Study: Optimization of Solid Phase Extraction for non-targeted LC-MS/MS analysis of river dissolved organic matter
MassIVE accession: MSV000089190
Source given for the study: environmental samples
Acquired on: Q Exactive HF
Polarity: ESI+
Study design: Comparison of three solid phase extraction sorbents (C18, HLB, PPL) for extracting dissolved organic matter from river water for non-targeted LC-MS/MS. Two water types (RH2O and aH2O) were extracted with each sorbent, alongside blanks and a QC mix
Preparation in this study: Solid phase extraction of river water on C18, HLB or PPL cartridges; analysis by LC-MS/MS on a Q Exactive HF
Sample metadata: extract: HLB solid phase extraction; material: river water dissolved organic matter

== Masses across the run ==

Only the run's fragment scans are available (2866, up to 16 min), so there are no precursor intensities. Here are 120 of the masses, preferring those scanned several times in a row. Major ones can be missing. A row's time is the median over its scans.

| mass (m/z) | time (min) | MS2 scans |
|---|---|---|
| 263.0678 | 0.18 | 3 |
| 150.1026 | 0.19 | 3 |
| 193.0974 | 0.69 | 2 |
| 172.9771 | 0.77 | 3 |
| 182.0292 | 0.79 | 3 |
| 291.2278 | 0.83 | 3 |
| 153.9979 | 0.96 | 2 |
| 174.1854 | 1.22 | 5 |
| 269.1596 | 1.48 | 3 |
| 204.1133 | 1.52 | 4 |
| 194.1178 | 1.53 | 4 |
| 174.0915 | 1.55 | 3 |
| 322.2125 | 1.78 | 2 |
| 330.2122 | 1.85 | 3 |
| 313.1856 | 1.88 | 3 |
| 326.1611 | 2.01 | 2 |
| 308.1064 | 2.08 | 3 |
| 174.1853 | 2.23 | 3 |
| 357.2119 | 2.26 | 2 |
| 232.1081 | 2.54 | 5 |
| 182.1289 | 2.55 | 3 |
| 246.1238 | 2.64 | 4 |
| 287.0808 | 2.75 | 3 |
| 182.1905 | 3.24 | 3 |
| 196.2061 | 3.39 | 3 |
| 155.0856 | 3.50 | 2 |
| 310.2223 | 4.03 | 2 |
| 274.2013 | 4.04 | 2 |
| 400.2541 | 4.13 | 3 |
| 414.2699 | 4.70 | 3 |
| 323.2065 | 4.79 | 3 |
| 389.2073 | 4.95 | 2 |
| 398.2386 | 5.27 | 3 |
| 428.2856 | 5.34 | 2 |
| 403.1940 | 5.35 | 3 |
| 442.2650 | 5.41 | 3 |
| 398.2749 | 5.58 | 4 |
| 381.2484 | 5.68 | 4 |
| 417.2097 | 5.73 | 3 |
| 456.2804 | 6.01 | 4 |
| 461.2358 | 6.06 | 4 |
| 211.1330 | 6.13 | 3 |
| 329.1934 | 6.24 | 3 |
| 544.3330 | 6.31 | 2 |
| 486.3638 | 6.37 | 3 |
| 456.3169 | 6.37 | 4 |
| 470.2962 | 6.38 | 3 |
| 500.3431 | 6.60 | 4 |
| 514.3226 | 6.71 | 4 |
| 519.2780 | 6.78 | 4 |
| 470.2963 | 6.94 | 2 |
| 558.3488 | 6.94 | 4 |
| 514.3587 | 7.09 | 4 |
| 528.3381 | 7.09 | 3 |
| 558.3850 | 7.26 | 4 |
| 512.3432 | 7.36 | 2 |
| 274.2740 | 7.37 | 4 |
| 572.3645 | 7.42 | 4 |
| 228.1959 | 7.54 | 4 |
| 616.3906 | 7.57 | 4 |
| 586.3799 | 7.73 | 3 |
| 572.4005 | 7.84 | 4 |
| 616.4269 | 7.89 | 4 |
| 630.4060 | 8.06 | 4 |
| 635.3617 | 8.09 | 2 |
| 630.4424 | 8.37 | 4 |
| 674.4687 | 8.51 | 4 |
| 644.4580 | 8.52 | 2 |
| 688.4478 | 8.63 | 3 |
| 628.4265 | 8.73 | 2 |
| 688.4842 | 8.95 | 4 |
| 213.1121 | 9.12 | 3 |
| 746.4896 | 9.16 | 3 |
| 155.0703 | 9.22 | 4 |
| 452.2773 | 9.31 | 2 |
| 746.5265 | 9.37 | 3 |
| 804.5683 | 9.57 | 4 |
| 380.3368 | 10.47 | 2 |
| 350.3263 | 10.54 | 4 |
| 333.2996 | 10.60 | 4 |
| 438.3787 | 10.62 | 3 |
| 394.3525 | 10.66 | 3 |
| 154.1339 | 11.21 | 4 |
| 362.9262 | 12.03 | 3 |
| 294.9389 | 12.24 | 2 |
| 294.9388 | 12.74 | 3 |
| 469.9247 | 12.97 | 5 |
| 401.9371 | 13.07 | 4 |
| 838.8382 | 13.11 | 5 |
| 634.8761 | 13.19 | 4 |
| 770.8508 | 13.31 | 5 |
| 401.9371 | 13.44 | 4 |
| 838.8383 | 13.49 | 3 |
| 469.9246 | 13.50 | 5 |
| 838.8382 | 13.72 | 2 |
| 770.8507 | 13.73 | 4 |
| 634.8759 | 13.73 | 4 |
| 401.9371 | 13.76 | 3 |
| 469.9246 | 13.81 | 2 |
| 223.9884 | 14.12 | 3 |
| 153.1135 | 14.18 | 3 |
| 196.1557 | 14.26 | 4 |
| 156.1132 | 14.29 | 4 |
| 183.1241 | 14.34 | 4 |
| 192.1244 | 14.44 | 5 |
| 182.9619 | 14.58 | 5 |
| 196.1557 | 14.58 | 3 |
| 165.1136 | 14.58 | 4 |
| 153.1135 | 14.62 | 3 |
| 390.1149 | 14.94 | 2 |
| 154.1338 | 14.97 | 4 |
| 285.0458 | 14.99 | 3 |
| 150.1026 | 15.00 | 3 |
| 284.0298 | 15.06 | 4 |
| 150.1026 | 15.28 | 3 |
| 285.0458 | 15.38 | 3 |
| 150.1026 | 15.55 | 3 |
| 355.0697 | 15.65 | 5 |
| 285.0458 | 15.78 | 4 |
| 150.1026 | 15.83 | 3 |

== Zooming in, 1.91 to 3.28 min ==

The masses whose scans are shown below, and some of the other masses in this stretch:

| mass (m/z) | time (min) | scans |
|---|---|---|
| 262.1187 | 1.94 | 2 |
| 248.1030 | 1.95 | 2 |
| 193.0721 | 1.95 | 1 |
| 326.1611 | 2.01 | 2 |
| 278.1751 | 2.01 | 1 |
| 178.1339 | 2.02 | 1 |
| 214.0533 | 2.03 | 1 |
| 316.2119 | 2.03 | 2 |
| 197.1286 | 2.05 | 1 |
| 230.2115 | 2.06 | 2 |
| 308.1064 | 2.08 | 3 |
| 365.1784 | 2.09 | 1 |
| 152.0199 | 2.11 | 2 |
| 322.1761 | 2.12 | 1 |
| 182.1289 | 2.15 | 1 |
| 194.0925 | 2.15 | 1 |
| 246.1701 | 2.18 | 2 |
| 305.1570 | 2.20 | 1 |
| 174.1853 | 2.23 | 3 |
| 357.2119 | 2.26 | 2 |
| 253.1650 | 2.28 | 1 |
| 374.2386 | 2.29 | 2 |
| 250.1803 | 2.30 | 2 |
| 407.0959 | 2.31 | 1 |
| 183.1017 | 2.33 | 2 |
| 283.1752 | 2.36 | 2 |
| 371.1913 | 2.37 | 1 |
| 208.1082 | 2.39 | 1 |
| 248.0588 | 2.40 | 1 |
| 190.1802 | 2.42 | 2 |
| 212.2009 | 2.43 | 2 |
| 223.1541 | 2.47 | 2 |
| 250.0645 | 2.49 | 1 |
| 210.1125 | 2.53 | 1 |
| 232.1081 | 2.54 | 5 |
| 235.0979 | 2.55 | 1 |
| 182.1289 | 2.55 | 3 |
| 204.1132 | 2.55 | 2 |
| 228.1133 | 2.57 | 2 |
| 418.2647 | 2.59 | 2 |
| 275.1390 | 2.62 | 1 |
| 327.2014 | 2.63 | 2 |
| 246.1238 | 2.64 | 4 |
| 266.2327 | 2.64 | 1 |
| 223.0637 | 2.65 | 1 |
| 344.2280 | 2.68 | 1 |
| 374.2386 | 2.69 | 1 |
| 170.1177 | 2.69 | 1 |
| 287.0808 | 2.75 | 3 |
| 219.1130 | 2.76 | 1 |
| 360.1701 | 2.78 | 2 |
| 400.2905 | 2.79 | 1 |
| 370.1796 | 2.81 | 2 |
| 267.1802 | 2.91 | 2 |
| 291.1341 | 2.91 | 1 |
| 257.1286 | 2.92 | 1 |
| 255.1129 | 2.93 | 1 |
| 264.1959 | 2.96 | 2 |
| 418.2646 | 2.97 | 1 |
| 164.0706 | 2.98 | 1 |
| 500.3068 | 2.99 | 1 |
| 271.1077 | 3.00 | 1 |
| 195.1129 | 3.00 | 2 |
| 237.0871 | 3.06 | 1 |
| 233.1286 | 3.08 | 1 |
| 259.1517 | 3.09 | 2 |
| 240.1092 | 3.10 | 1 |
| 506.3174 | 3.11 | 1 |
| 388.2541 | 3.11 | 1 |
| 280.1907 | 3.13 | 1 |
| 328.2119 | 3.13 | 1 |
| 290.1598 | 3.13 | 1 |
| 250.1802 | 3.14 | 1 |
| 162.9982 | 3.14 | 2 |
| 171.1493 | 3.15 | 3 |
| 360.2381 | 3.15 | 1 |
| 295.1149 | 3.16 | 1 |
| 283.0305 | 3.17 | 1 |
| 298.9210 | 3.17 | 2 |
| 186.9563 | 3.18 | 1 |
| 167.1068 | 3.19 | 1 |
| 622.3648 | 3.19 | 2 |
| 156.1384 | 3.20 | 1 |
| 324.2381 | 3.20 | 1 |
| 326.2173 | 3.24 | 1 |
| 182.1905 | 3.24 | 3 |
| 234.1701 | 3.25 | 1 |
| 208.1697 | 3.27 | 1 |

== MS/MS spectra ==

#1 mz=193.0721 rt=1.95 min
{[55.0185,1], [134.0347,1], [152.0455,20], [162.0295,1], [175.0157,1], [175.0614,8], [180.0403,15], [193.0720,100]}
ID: Composition C8H9N4O2+; not identified further. (p = 0.99).
Fragment ions: 193.0720 C8H9N4O2+ precursor; 175.0614 C8H7N4O+ (H2O lost); 152.0455 C6H6N3O2+ (C2H3N lost); 134.0347 C6H4N3O+ (C2H5NO lost)

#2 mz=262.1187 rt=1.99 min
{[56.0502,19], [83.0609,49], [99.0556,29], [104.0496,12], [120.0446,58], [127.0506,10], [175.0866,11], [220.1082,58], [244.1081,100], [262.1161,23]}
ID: C13H16N3O3+; most likely C13H15N3O3 as [M+H]+. No structure assigned. (p = 0.99). Likely class: Azoles.
Possible structures for C13H15N3O3 [M+H]+ (probability): 0.12 CC(=O)Nc1c(C)n(C)n(-c2cccc(O)c2)c1=O (in silico); 0.05 CC(=O)Nc1c(C)n(C)n(-c2ccccc2O)c1=O (in silico); 0.83 none of these
Fragment ions: 262.1161 C13H16N3O3+ precursor; 244.1081 C13H14N3O2+ (H2O lost); 220.1082 C11H14N3O2+ (C2H2O lost); 175.0866 C10H11N2O+ (C3H5NO2 lost); 127.0506 C5H7N2O2+; 120.0446 C7H6NO+; 104.0496 C7H6N+; 99.0556 C4H7N2O+; 83.0609 C4H7N2+; 56.0502 C3H6N+

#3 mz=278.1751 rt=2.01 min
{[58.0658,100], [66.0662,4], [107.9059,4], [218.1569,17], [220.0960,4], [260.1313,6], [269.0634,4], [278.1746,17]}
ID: Tentative composition C16H24NO3+. (p = 0.76).
Possible structures for C16H23NO3 [M+H]+ (probability): 0.20 COc1cccc(C2(O)CC(=O)CCC2CN(C)C)c1; 0.04 COc1cccc(C2(O)CCC(=O)CC2CN(C)C)c1; 0.03 CN(C)CCC(=O)c1ccc2c(c1)OCCCCCO2; 0.73 none of these
Fragment ions: 278.1746 C16H24NO3+ precursor; 58.0658 C3H8N+

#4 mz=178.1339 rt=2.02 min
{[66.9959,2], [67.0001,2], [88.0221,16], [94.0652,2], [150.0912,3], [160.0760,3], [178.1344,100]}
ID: Low-mass fragments fit 94.0652 C6H8N+.

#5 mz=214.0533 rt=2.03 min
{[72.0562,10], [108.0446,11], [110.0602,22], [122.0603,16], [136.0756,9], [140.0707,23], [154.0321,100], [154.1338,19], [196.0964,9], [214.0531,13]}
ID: C9H12NO3S+; most likely C9H11NO3S as [M+H]+. No structure assigned. (p = 0.79).
Fragment ions: 214.0531 C9H12NO3S+ precursor; 154.0321 C7H8NOS+ (C2H4O2 lost); 140.0707 C7H10NO2+ (C2H2OS lost); 136.0756 C8H10NO+ (CH2O2S lost); 122.0603 C7H8NO+ (C2H4O2S lost); 110.0602 C6H8NO+; 108.0446 C6H6NO+

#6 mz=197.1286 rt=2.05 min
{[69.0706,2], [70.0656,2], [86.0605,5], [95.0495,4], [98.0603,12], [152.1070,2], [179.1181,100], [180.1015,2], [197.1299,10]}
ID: Composition C10H17N2O2+; not identified further. (p = 1.00).
Fragment ions: 197.1299 C10H17N2O2+ precursor; 179.1181 C10H15N2O+ (H2O lost); 98.0603 C5H8NO+ (C5H9NO lost); 86.0605 C4H8NO+

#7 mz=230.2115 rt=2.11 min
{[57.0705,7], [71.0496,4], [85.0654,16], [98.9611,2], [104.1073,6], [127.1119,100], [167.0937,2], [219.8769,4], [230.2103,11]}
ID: Composition C13H28NO2+; not identified further. (p = 1.00).
Fragment ions: 230.2103 C13H28NO2+ precursor; 127.1119 C8H15O+; 104.1073 C5H14NO+; 85.0654 C5H9O+; 71.0496 C4H7O+; 57.0705 C4H9+

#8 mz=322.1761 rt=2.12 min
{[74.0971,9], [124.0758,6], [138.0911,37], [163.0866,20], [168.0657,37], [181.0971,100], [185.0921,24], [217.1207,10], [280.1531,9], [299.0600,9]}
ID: Best formula C16H23N3O4 as [M+H]+; not identified further.
Fragment ions: 185.0921 C8H13N2O3+; 181.0971 C9H13N2O2+; 168.0657 C8H10NO3+; 163.0866 C9H11N2O+; 138.0911 C8H12NO+; 124.0758 C7H10NO+; 74.0971 C4H12N+

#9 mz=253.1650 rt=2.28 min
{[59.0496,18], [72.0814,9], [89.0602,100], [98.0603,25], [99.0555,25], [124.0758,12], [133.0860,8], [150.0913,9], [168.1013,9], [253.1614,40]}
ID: C11H25O6+; most likely C11H24O6 as [M+H]+. No structure assigned. (p = 0.89).
Possible structures for C11H24O6 [M+H]+ (probability): 0.06 2,5,8,11,14-Pentaoxahexadecan-16-ol, COCCOCCOCCOCCOCCO; 0.04 OCCCOCCOCCOCCOCCO (in silico); 0.90 none of these
Fragment ions: 133.0860 C6H13O3+; 89.0602 C4H9O2+; 59.0496 C3H7O+

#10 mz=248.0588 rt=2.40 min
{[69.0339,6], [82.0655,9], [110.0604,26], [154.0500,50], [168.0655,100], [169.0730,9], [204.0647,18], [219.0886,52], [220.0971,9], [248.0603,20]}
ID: C9H14NO5S+; most likely C9H13NO5S as [M+H]+. No structure assigned. (p = 0.74).
Fragment ions: 248.0603 C9H14NO5S+ precursor; 168.0655 C8H10NO3+ (CH4O2S lost); 154.0500 C7H8NO3+ (C2H6O2S lost); 110.0604 C6H8NO+; 82.0655 C5H8N+; 69.0339 C4H5O+

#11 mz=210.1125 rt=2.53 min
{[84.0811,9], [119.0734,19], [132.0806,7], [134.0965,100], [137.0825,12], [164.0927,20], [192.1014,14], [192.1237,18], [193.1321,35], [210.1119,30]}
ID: Tentative composition C11H16NO3+. This spectrum alone may not be enough to confirm it. (p = 0.84).
Fragment ions: 210.1119 C11H16NO3+ precursor; 192.1014 C11H14NO2+ (H2O lost); 134.0965 C9H12N+ (C2H4O3 lost); 132.0806 C9H10N+ (C2H6O3 lost); 119.0734 C8H9N+•; 84.0811 C5H10N+

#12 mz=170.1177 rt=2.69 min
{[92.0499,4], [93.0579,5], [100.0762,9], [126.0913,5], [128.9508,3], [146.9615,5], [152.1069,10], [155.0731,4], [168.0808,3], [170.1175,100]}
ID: C9H16NO2+; most likely C9H15NO2 as [M+H]+. No structure assigned. (p = 0.83).
Fragment ions: 170.1175 C9H16NO2+ precursor; 152.1069 C9H14NO+ (H2O lost); 126.0913 C7H12NO+ (C2H4O lost); 100.0762 C5H10NO+ (C4H6O lost); 93.0579 C6H7N+•; 92.0499 C6H6N+

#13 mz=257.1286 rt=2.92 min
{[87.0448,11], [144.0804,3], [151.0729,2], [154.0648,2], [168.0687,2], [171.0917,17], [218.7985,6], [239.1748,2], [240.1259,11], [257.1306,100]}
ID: Low-mass fragments fit 171.0917 C11H11N2+.

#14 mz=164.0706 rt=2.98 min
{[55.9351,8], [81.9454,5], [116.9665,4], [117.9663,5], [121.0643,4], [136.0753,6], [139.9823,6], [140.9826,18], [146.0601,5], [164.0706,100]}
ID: Tentative composition C9H10NO2+.

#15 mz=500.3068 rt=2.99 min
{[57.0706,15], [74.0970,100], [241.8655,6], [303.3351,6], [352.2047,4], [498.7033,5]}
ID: Low-mass fragments fit 74.0970 C4H12N+. Ranked ion formulas (unconfirmed): C22H46NO11+, score 0.27.

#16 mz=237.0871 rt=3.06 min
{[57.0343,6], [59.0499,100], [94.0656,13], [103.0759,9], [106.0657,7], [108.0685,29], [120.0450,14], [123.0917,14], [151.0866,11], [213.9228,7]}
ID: C11H13N2O4+; most likely C11H12N2O4 as [M+H]+. No structure assigned. (p = 0.80).
Fragment ions: 151.0866 C8H11N2O+ (C3H2O3 lost); 123.0917 C7H11N2+; 120.0450 C7H6NO+; 108.0685 C6H8N2+•; 106.0657 C7H8N+; 94.0656 C6H8N+; 59.0499 C3H7O+; 57.0343 C3H5O+

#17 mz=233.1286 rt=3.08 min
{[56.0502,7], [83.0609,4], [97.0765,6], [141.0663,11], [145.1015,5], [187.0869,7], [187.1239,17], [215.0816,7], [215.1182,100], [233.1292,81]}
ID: C13H17N2O2+; most likely C13H16N2O2 as [M+H]+. No structure assigned. (p = 0.73).
Fragment ions: 233.1292 C13H17N2O2+ precursor; 215.1182 C13H15N2O+ (H2O lost); 187.1239 C12H15N2+ (CH2O2 lost); 187.0869 C11H11N2O+ (C2H6O lost); 145.1015 C11H13+ (C2H4N2O2 lost); 141.0663 C6H9N2O2+ (C7H8 lost); 97.0765 C5H9N2+; 83.0609 C4H7N2+; 56.0502 C3H6N+

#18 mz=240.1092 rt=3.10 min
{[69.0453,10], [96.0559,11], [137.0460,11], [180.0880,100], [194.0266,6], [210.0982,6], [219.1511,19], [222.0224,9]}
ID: C9H14N5O3+; most likely C9H13N5O3 as [M+H]+. No structure assigned. (p = 0.76).
Possible structures for C9H13N5O3 [M+H]+ (probability): 0.12 1-hydroxy-2-Oxopropyl tetrahydropterin, CC(=O)C(O)C1CNc2nc(N)[nH]c(=O)c2N1; 0.05 CC(O)C(O)C1CNC2=NC(N)=NC(=O)C2=N1; 0.83 none of these
Fragment ions: 210.0982 C8H12N5O2+ (CH2O lost); 180.0880 C7H10N5O+ (C2H4O2 lost); 137.0460 C5H5N4O+; 96.0559 C4H6N3+; 69.0453 C3H5N2+

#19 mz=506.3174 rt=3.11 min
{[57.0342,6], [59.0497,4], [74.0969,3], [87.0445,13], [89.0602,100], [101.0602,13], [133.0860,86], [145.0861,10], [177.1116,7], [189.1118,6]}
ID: C21H48NO12+; most likely C21H44O12 as [M+NH4]+. No structure assigned. (p = 0.97).
Possible structures for C21H44O12 [M+NH4]+ (probability): 0.06 OCCOCCOCCOCCOCCOCC(O)COCCOCCOCCOCCO (in silico); 0.06 OCCOCCOCCOCCOCCOCCOCC(O)COCCOCCOCCO (in silico); 0.88 none of these
Fragment ions: 189.1118 C9H17O4+; 177.1116 C8H17O4+; 145.0861 C7H13O3+; 133.0860 C6H13O3+; 101.0602 C5H9O2+; 89.0602 C4H9O2+; 87.0445 C4H7O2+; 57.0342 C3H5O+

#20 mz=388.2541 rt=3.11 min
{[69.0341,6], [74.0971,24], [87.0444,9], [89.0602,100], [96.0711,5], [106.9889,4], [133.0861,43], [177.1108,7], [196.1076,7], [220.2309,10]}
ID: Composition C16H38NO9+; not identified further. (p = 1.00).
Fragment ions: 133.0861 C6H13O3+; 89.0602 C4H9O2+; 87.0444 C4H7O2+; 69.0341 C4H5O+

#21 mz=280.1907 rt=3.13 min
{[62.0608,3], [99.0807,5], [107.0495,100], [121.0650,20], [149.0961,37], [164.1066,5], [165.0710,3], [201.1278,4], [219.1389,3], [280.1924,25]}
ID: Composition C16H26NO3+; not identified further. (p = 1.00).
Fragment ions: 280.1924 C16H26NO3+ precursor; 164.1066 C10H14NO+; 149.0961 C10H13O+; 121.0650 C8H9O+; 107.0495 C7H7O+; 99.0807 C6H11O+

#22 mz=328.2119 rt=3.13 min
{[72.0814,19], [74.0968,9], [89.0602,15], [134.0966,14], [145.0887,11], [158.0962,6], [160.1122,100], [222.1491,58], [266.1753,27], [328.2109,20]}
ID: Composition C17H30NO5+; not identified further. (p = 0.99).
Fragment ions: 328.2109 C17H30NO5+ precursor; 266.1753 C15H24NO3+ (C2H6O2 lost); 222.1491 C13H20NO2+; 160.1122 C11H14N+; 158.0962 C11H12N+; 145.0887 C10H11N+•; 134.0966 C9H12N+; 74.0968 C4H12N+; 72.0814 C4H10N+

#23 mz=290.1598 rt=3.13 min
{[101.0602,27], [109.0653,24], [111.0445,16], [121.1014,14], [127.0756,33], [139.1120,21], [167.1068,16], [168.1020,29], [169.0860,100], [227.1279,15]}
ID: Composition C13H24NO6+; not identified further. (p = 0.99).
Fragment ions: 227.1279 C12H19O4+ (CH5NO2 lost); 169.0860 C9H13O3+; 168.1020 C9H14NO2+; 167.1068 C10H15O2+; 139.1120 C9H15O+; 127.0756 C7H11O2+; 121.1014 C9H13+; 111.0445 C6H7O2+; 109.0653 C7H9O+; 101.0602 C5H9O2+

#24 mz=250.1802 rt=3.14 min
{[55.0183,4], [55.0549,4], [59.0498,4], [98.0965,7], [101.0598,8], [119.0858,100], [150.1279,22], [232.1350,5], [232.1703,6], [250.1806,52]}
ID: C15H24NO2+; most likely C15H23NO2 as [M+H]+. No structure assigned. (p = 0.93).
Fragment ions: 250.1806 C15H24NO2+ precursor; 232.1703 C15H22NO+ (H2O lost); 150.1279 C10H16N+; 119.0858 C9H11+; 101.0598 C5H9O2+; 98.0965 C6H12N+; 59.0498 C3H7O+; 55.0549 C4H7+; 55.0183 C3H3O+

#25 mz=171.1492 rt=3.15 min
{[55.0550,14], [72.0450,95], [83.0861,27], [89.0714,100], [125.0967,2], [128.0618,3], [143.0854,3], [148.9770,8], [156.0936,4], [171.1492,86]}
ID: C9H19N2O+; most likely C9H18N2O as [M+H]+. No structure assigned. (p = 0.90).
Possible structures for C9H18N2O [M+H]+ (probability): 0.24 3-Cyclohexyl-1,1-dimethylurea, CN(C)C(=O)NC1CCCCC1; 0.76 none of these
Fragment ions: 171.1492 C9H19N2O+ precursor; 89.0714 C3H9N2O+ (C6H10 lost); 83.0861 C6H11+ (C3H8N2O lost); 72.0450 C3H6NO+ (C6H13N lost); 55.0550 C4H7+

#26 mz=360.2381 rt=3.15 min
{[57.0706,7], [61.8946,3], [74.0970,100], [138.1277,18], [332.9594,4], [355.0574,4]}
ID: Composition C18H34NO6+; not identified further. (p = 0.91).
Fragment ions: 138.1277 C9H16N+; 74.0970 C4H12N+; 57.0706 C4H9+

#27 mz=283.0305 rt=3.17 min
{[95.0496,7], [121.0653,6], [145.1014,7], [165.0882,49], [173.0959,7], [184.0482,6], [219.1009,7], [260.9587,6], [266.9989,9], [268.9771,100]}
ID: Reads as inorganic or metal-containing ion. This scan alone may not settle the call. (p = 0.78)

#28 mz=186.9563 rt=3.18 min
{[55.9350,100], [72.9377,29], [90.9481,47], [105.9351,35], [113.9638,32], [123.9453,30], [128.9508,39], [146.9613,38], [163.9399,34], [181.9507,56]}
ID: Reads as inorganic or metal-containing ion. (p = 0.80)

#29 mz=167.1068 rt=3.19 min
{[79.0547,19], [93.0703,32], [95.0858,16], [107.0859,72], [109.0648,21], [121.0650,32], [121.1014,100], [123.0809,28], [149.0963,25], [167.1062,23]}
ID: Composition C10H15O2+; not identified further. (p = 1.00).
Fragment ions: 167.1062 C10H15O2+ precursor; 149.0963 C10H13O+ (H2O lost); 123.0809 C8H11O+ (C2H4O lost); 121.1014 C9H13+ (CH2O2 lost); 121.0650 C8H9O+ (C2H6O lost); 109.0648 C7H9O+ (C3H6O lost); 107.0859 C8H11+ (C2H4O2 lost); 95.0858 C7H11+ (C3H4O2 lost); 93.0703 C7H9+ (C3H6O2 lost); 79.0547 C6H7+ (C4H8O2 lost)

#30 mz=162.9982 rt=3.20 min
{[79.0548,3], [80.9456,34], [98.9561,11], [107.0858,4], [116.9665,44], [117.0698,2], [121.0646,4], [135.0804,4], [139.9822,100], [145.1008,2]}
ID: Reads as inorganic or metal-containing ion. (p = 0.80)

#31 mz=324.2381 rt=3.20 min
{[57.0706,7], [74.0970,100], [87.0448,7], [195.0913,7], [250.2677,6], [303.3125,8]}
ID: Tentative composition C15H34NO6+. (p = 0.66).
Fragment ions: 87.0448 C4H7O2+; 57.0706 C4H9+

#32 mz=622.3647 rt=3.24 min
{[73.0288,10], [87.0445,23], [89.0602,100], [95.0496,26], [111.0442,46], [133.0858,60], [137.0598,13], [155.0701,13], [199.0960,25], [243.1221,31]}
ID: Low-mass fragments fit 155.0701 C8H11O3+, 137.0598 C8H9O2+, 133.0858 C6H13O3+, 111.0442 C6H7O2+, 95.0496 C6H7O+, 89.0602 C4H9O2+, 87.0445 C4H7O2+, 73.0288 C3H5O2+. Possible markers: 133.0858 (polyethylene glycol unit), 89.0602 (polyethylene glycol unit).

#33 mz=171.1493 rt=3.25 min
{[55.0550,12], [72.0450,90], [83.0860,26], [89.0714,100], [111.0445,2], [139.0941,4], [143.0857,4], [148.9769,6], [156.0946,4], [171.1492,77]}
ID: C9H19N2O+; most likely C9H18N2O as [M+H]+. No structure assigned. (p = 0.90).
Possible structures for C9H18N2O [M+H]+ (probability): 0.24 3-Cyclohexyl-1,1-dimethylurea, CN(C)C(=O)NC1CCCCC1; 0.76 none of these
Fragment ions: 171.1492 C9H19N2O+ precursor; 89.0714 C3H9N2O+ (C6H10 lost); 83.0860 C6H11+ (C3H8N2O lost); 72.0450 C3H6NO+ (C6H13N lost); 55.0550 C4H7+

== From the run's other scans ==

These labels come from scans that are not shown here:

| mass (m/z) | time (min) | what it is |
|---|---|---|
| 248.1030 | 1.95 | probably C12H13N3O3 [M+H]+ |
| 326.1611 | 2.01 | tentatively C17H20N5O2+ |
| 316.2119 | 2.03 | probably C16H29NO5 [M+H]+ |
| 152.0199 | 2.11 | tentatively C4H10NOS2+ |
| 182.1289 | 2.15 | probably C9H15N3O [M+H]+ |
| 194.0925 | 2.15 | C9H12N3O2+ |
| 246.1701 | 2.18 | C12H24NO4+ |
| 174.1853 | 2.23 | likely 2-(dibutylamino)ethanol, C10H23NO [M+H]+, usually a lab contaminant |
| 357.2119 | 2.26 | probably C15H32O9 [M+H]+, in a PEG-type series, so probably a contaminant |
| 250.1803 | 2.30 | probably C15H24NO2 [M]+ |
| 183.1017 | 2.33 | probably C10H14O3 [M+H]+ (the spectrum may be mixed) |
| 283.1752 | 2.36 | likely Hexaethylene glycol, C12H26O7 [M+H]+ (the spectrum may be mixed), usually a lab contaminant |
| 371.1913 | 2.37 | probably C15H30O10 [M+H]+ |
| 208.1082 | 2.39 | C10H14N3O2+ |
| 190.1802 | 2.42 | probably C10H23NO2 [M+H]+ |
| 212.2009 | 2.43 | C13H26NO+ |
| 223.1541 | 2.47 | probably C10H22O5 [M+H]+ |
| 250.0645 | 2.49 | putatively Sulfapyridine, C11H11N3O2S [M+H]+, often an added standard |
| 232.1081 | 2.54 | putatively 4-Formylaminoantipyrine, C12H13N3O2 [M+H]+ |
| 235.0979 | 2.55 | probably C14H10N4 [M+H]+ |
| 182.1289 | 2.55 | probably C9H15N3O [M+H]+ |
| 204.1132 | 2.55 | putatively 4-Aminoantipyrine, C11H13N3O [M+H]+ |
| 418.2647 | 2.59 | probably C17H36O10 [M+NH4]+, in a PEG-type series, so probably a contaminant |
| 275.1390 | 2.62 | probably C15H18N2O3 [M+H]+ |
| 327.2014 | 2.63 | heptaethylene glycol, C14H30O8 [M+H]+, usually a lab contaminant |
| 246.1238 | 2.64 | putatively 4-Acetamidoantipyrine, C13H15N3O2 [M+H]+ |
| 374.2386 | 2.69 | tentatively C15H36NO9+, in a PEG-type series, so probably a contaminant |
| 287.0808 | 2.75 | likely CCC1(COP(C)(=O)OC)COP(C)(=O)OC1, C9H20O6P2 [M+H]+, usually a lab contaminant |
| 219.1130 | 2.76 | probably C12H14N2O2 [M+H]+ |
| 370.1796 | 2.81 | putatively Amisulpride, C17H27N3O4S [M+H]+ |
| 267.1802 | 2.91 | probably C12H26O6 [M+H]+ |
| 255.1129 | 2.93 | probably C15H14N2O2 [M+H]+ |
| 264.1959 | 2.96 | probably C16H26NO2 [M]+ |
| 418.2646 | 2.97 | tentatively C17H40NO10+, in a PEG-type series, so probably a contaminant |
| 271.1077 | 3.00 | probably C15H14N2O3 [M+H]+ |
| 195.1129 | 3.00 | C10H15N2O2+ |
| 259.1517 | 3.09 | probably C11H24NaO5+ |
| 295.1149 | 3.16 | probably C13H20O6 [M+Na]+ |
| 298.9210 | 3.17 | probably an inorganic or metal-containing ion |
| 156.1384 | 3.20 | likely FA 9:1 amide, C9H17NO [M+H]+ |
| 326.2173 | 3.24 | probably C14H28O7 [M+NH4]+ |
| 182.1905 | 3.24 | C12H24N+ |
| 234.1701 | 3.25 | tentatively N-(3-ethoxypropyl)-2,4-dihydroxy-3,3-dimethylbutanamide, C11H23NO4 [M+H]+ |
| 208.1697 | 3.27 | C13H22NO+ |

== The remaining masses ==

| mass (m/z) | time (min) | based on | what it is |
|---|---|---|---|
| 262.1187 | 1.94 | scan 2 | probably C13H15N3O3 [M+H]+ |
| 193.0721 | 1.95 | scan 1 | C8H9N4O2+ |
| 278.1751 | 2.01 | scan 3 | tentatively C16H24NO3+ |
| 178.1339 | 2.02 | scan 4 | not assigned |
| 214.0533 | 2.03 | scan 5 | probably C9H11NO3S [M+H]+ |
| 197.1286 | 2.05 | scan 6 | C10H17N2O2+ |
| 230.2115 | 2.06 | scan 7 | C13H28NO2+ |
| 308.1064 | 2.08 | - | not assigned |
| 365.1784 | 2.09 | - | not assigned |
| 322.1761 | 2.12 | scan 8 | probably C16H23N3O4 [M+H]+ |
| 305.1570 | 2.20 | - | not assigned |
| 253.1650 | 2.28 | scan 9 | probably C11H24O6 [M+H]+ |
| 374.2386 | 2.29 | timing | probably [M+NH4]+ of the molecule that gives 357.2119 (C15H32O9), in a PEG-type series, so probably a contaminant |
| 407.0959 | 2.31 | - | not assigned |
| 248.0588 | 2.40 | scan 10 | probably C9H13NO5S [M+H]+ |
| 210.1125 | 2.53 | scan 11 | tentatively C11H16NO3+ |
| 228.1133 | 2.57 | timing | probably [M+H-H2O]+ of the molecule that gives 246.1238 (putatively 4-Acetamidoantipyrine) |
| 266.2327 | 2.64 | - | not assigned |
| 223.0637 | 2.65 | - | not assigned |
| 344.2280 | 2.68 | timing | probably [M+NH4]+ of the molecule that gives 327.2014 (heptaethylene glycol), usually a lab contaminant |
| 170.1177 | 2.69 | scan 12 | probably C9H15NO2 [M+H]+ |
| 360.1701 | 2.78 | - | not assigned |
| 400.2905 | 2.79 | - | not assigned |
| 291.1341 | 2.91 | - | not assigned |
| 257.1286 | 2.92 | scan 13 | not assigned |
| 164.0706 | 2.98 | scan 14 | tentatively C9H10NO2+ |
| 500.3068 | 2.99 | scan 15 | not assigned |
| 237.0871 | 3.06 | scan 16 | probably C11H12N2O4 [M+H]+ |
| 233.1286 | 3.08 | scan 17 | probably C13H16N2O2 [M+H]+ |
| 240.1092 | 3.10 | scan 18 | probably C9H13N5O3 [M+H]+ |
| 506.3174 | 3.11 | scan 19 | probably C21H44O12 [M+NH4]+, in a PEG-type series, so probably a contaminant |
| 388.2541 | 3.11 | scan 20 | C16H38NO9+ |
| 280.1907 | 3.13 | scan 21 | C16H26NO3+ |
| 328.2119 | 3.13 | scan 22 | C17H30NO5+ |
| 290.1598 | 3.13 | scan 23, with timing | probably [M+NH4]+ of the molecule that gives 295.1149 (C13H20O6) |
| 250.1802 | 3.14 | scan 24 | probably C15H23NO2 [M+H]+ |
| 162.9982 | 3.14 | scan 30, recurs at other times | probably an inorganic or metal-containing ion (perhaps background, or a peak's tail) |
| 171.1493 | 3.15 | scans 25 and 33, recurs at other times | probably C9H18N2O [M+H]+ (perhaps background, or a peak's tail) |
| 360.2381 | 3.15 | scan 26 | C18H34NO6+ |
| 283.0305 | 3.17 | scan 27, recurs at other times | probably an inorganic or metal-containing ion (perhaps background, or a peak's tail) |
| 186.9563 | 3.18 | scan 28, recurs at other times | probably an inorganic or metal-containing ion (perhaps background, or a peak's tail) |
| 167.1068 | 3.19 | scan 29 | C10H15O2+ |
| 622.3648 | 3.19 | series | likely an ethoxylated polymer, in a series 44.026 Da apart in neutral mass |
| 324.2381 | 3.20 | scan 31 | tentatively C15H34NO6+ |

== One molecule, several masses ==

- At 2.26 min, 2 masses probably come from one molecule, C15H32O9, in a PEG-type series, so probably a contaminant: 357.2119 [M+H]+ and 374.2386 [M+NH4]+.
- At 2.63 min, 2 masses probably come from one molecule, heptaethylene glycol (C14H30O8), usually a lab contaminant: 327.2014 [M+H]+ and 344.2280 [M+NH4]+.
- At 2.64 min, 2 masses probably come from one molecule, putatively 4-Acetamidoantipyrine (C13H15N3O2): 246.1238 [M+H]+ and 228.1133 [M+H-H2O]+.
- At 3.16 min, 2 masses probably come from one molecule, C13H20O6: 295.1149 [M+Na]+ and 290.1598 [M+NH4]+.